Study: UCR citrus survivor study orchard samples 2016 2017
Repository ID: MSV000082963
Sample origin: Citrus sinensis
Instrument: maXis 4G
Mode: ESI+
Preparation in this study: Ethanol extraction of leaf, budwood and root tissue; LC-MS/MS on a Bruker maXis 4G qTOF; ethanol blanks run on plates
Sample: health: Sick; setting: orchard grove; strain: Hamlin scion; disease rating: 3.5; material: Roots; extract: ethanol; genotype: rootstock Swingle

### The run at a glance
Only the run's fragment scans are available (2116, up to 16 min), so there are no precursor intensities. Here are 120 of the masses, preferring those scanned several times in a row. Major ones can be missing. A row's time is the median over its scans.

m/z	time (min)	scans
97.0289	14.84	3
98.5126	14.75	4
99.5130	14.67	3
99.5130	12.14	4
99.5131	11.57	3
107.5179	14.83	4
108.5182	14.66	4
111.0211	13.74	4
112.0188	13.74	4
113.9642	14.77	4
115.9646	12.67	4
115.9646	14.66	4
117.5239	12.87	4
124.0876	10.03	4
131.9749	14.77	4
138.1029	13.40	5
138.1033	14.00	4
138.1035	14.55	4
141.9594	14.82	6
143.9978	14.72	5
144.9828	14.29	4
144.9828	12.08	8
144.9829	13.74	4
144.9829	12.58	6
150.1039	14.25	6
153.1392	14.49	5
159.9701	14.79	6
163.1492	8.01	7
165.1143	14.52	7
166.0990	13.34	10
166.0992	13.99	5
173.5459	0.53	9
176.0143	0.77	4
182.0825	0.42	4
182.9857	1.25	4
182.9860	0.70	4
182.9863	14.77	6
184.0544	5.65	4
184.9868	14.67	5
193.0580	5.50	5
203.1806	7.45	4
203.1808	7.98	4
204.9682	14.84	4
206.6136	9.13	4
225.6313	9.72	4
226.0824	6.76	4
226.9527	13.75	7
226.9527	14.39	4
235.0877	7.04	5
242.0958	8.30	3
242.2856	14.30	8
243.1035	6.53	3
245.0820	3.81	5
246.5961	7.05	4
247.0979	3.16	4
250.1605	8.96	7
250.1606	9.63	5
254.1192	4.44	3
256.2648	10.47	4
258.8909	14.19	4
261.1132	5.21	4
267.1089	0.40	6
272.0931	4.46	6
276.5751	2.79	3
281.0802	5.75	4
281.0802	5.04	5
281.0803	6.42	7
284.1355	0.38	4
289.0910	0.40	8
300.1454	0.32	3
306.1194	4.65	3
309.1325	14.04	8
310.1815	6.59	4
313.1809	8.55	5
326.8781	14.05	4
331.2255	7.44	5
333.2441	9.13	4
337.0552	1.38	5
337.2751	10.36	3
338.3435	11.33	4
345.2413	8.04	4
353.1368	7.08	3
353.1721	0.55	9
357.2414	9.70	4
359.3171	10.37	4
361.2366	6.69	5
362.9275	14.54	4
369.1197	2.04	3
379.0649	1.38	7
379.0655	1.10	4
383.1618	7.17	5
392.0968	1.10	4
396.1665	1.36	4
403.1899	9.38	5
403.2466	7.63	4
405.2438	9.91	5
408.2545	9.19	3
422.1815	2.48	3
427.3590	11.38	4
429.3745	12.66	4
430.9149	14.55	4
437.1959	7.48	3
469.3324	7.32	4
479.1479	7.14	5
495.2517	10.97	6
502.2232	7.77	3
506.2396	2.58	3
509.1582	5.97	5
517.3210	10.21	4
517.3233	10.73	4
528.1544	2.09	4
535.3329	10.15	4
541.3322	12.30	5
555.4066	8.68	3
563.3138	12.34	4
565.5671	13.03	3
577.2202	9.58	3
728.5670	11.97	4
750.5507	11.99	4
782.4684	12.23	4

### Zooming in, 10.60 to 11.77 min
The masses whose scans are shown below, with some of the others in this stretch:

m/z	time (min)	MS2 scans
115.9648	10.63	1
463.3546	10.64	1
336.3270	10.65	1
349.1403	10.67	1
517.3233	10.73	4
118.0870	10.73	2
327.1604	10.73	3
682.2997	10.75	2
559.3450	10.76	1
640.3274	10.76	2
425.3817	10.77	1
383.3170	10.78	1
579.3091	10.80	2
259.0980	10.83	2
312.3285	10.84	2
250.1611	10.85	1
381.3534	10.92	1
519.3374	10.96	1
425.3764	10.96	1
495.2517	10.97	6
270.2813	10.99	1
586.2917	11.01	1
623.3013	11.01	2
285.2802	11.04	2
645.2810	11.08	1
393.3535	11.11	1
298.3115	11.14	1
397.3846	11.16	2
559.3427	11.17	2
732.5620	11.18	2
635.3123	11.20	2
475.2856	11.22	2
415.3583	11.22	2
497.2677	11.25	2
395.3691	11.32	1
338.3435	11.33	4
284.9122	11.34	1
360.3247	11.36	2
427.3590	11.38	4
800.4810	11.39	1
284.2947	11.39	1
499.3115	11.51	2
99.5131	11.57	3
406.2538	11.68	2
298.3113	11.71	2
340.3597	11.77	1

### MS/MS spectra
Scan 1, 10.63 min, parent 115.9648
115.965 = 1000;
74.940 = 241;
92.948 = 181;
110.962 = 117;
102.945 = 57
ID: Reads as inorganic or metal-containing ion. Estimated probability 0.80.

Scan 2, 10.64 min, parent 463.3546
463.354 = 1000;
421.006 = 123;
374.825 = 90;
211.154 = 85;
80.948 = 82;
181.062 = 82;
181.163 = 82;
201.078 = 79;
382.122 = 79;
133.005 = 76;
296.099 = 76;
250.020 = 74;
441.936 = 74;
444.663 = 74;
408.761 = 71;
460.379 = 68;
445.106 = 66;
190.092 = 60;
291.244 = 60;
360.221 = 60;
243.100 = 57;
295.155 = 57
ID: Tentative composition C30H48NaO2+. This ion alone may not settle the call.

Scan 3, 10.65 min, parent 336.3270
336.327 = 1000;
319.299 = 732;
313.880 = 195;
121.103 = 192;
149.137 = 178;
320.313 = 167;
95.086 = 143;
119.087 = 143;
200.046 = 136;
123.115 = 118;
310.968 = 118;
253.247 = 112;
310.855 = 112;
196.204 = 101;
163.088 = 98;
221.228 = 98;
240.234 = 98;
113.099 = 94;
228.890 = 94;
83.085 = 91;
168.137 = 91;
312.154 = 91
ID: Tentative composition C22H42NO+.

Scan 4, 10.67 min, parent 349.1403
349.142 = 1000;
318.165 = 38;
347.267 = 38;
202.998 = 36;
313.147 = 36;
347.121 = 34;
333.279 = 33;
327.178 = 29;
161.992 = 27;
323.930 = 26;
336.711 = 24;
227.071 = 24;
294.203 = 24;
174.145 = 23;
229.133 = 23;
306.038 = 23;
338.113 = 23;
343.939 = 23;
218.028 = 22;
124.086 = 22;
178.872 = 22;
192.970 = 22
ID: Tentative composition C20H22NaO4+. This ion alone may not settle the call.

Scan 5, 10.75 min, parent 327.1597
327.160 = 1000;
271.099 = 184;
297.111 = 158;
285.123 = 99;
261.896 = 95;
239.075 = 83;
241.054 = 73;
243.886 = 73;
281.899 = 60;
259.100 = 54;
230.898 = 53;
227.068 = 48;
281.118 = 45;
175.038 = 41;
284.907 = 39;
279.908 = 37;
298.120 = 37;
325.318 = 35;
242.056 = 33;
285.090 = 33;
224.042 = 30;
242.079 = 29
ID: Tentative composition C20H23O4+.

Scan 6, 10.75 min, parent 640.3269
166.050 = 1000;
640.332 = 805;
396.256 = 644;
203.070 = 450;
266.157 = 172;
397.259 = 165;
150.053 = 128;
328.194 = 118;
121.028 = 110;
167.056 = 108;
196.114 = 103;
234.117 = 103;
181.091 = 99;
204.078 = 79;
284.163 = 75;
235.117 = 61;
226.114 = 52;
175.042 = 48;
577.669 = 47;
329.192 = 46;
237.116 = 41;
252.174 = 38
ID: Ranked ion formulas (unconfirmed): C32H51NO10P+ 0.09. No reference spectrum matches.

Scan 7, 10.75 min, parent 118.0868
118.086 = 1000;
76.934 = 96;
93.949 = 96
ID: Tentative composition C5H12NO2+.

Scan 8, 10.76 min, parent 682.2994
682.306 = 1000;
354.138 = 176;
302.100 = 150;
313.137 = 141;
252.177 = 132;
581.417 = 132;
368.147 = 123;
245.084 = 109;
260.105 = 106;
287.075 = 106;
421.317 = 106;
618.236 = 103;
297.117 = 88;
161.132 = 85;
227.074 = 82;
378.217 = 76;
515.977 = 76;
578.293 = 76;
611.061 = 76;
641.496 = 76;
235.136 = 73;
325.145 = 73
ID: Likely formula C40H43NO9 ([M+H]+, ion C40H44NO9+). Estimated probability 0.87. Class: Quinolines and derivatives. A better scan would help confirm this.
Ranked candidates for C40H43NO9 [M+H]+: C=CC(C)(C)c1cc2c(O)c3c(c(C(C)(C)C=C)c2oc1=O)OC(C)(C)CC3c1c(OC)cc(O)c2c(=O)c3ccc(OC)c(OC)c3[nH]c12 30% | none of these 70%
Peaks: 235.136 C14H19O3+ | 245.084 C14H13O4+ | 252.177 C18H22N+ | 302.100 C23H12N+ | 325.145 C20H21O4+ | 354.138 C20H20NO5+ | 368.147 C28H18N+ | 378.217 C17H32NO8+ | 578.293 C37H40NO5+ | 682.306 precursor

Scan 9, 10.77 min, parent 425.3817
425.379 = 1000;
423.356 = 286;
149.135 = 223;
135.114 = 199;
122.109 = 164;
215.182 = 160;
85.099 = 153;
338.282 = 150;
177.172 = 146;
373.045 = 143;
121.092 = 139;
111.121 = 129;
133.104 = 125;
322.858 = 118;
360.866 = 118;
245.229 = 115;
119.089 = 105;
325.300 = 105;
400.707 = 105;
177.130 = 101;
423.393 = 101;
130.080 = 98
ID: The ion is C30H49O+. A better scan would help confirm this. Much of the strong signal is not assigned to this ion.

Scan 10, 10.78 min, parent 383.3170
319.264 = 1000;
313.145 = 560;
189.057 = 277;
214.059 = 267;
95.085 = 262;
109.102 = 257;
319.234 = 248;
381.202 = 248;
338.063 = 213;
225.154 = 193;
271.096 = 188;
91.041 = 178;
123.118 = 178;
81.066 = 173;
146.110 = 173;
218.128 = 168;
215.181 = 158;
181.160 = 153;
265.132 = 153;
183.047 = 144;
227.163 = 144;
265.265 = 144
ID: Tentative composition C23H43O4+. A better scan would help confirm this. Much of the strong signal is not assigned to this ion.

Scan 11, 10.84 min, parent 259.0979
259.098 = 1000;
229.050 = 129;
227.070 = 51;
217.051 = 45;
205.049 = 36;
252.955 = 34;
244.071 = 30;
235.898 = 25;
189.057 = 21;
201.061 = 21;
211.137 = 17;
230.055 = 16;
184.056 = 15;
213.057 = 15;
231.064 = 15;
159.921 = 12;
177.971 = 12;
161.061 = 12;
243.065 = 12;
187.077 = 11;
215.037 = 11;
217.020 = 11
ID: Tentative composition C15H15O4+. Estimated probability 0.87.
Ranked candidates for C15H14O4 [M+H]+: Xanthoxyletin, COc1c2c(cc3oc(=O)ccc13)OC(C)(C)C=C2 7% | 5-Methoxyseselin, COc1cc2c(c3oc(=O)ccc13)C=CC(C)(C)O2 4% | none of these 89%
Peaks: 161.061 C10H9O2+ | 187.077 C12H11O2+ | 189.057 C11H9O3+ | 205.049 C11H9O4+ | 213.057 C13H9O3+ | 215.037 C12H7O4+ | 217.051 C12H9O4+ | 227.070 C14H11O3+ | 229.050 C13H9O4+ | 243.065 C14H11O4+ | 259.098 precursor

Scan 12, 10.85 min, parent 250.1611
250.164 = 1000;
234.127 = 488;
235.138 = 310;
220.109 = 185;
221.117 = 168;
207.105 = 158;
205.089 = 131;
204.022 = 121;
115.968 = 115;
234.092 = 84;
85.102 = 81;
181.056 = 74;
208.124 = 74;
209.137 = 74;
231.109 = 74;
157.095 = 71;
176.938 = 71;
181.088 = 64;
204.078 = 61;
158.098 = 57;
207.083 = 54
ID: Small ions: 158.098 C11H12N+, 85.102 C6H13+. No confident formula. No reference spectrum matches.

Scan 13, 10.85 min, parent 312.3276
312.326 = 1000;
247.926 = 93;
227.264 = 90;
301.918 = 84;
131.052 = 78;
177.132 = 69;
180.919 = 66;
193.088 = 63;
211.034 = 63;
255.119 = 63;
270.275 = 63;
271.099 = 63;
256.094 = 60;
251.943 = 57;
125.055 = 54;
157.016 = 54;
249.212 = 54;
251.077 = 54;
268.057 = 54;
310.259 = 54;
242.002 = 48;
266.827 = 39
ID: Tentative composition C20H42NO+. A better scan would help confirm this.

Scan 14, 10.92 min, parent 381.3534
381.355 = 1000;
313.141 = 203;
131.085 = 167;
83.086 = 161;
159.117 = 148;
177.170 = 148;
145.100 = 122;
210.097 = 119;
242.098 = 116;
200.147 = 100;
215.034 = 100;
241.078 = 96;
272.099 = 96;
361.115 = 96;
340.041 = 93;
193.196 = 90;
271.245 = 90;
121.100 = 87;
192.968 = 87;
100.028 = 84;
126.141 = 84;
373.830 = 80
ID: Tentative composition C28H45+. A better scan would help confirm this.

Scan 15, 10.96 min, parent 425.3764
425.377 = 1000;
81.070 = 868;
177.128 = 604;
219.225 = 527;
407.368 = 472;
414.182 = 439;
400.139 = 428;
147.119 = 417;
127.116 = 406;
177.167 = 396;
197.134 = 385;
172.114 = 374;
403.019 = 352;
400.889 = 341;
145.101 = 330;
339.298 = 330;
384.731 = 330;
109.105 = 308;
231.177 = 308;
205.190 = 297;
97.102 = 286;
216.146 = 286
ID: Tentative composition C30H49O+. Much of the strong signal is not assigned to this ion.

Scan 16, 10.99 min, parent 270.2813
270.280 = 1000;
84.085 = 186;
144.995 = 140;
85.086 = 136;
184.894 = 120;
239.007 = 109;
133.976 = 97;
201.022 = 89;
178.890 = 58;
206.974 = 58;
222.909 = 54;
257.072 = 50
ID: Tentative composition C17H36NO+. A better scan would help confirm this.

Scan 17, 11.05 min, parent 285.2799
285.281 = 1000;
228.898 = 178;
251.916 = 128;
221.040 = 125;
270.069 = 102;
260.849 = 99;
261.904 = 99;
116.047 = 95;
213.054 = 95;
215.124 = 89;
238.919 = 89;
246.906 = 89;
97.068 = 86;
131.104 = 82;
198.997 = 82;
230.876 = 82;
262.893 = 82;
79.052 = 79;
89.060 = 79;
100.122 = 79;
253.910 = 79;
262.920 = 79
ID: Tentative composition C18H37O2+. A better scan would help confirm this.

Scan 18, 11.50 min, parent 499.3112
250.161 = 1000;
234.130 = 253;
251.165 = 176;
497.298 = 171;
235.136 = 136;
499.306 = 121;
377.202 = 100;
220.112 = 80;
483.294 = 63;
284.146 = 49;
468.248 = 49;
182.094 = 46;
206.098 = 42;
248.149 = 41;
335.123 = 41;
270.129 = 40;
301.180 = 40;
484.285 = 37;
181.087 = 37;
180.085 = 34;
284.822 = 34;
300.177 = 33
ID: Tentative composition C36H39N2+. Estimated probability 0.61.
Peaks: 206.098 C15H12N+ | 220.112 C16H14N+ | 234.130 C17H16N+ | 250.161 C18H20N+ | 270.129 C20H16N+ | 284.146 C21H18N+ | 377.202 C27H25N2+

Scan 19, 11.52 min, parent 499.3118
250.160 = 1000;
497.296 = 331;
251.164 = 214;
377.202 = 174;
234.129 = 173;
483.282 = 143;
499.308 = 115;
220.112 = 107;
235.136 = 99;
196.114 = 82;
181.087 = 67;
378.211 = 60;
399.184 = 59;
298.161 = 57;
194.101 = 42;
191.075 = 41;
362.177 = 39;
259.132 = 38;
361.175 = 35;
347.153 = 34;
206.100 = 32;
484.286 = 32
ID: Tentative composition C36H39N2+. Estimated probability 0.61.
Peaks: 196.114 C14H14N+ | 220.112 C16H14N+ | 234.129 C17H16N+ | 250.160 C18H20N+ | 298.161 C22H20N+ | 377.202 C27H25N2+ | 399.184 C29H23N2+ | 483.282 C35H35N2+ | 499.308 precursor

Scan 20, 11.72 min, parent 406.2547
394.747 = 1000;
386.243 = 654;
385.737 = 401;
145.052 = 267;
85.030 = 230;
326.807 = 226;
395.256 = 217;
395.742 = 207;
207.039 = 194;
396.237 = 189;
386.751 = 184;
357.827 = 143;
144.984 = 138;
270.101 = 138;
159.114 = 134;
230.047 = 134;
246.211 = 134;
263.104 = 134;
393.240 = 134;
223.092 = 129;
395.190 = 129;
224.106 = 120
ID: Small ions: 85.030 C4H5O2+. No confident formula. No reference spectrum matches.

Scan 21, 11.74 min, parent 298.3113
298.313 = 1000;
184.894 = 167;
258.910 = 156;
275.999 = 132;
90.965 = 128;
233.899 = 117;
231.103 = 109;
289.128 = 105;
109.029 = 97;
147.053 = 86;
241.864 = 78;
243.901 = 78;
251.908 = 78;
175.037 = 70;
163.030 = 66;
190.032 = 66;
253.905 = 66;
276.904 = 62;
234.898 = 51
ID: Tentative composition C19H40NO+. A better scan would help confirm this.

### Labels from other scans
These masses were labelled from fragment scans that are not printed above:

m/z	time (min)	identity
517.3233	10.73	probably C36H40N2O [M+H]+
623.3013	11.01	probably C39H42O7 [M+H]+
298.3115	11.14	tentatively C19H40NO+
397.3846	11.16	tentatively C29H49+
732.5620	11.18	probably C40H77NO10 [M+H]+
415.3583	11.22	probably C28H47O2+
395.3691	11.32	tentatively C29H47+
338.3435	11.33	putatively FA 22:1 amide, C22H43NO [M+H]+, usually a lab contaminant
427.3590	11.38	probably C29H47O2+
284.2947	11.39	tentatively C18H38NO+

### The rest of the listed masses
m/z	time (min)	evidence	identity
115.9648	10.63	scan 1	probably an inorganic or metal-containing ion
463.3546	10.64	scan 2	tentatively C30H48NaO2+
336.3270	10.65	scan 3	tentatively C22H42NO+
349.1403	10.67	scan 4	tentatively C20H22NaO4+
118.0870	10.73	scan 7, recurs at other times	tentatively C5H12NO2+ (perhaps background, or a peak's tail)
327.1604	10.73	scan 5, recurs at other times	tentatively C20H23O4+ (perhaps background, or a peak's tail)
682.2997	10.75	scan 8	probably C40H43NO9 [M+H]+
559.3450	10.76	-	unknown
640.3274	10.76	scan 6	unknown
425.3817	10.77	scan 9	probably C30H49O+ (the spectrum may be mixed)
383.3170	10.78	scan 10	tentatively C23H43O4+ (the spectrum may be mixed)
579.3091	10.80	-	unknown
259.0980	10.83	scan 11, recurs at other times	tentatively C15H15O4+ (perhaps background, or a peak's tail)
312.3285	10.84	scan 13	tentatively C20H42NO+
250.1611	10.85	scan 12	unknown
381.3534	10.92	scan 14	tentatively C28H45+
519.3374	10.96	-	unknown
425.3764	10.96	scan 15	tentatively C30H49O+ (the spectrum may be mixed)
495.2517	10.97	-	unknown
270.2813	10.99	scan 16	tentatively C17H36NO+
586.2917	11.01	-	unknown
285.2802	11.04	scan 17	tentatively C18H37O2+
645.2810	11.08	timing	probably [M+Na]+ of the molecule that gives 623.3013 (C39H42O7)
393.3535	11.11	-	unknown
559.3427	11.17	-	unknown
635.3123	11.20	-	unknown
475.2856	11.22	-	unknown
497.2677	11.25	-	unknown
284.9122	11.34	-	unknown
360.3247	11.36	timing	probably [M+Na]+ of the molecule that gives 338.3435 (putatively FA 22:1 amide), usually a lab contaminant
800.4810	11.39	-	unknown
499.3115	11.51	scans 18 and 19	tentatively C36H39N2+
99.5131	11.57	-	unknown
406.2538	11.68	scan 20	unknown
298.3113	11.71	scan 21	tentatively C19H40NO+
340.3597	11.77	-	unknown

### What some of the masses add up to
- At 11.01 min, 2 masses probably come from one molecule, C39H42O7: 623.3013 [M+H]+ and 645.2810 [M+Na]+.
- At 11.33 min, 2 masses probably come from one molecule, putatively FA 22:1 amide (C22H43NO), usually a lab contaminant: 338.3435 [M+H]+ and 360.3247 [M+Na]+.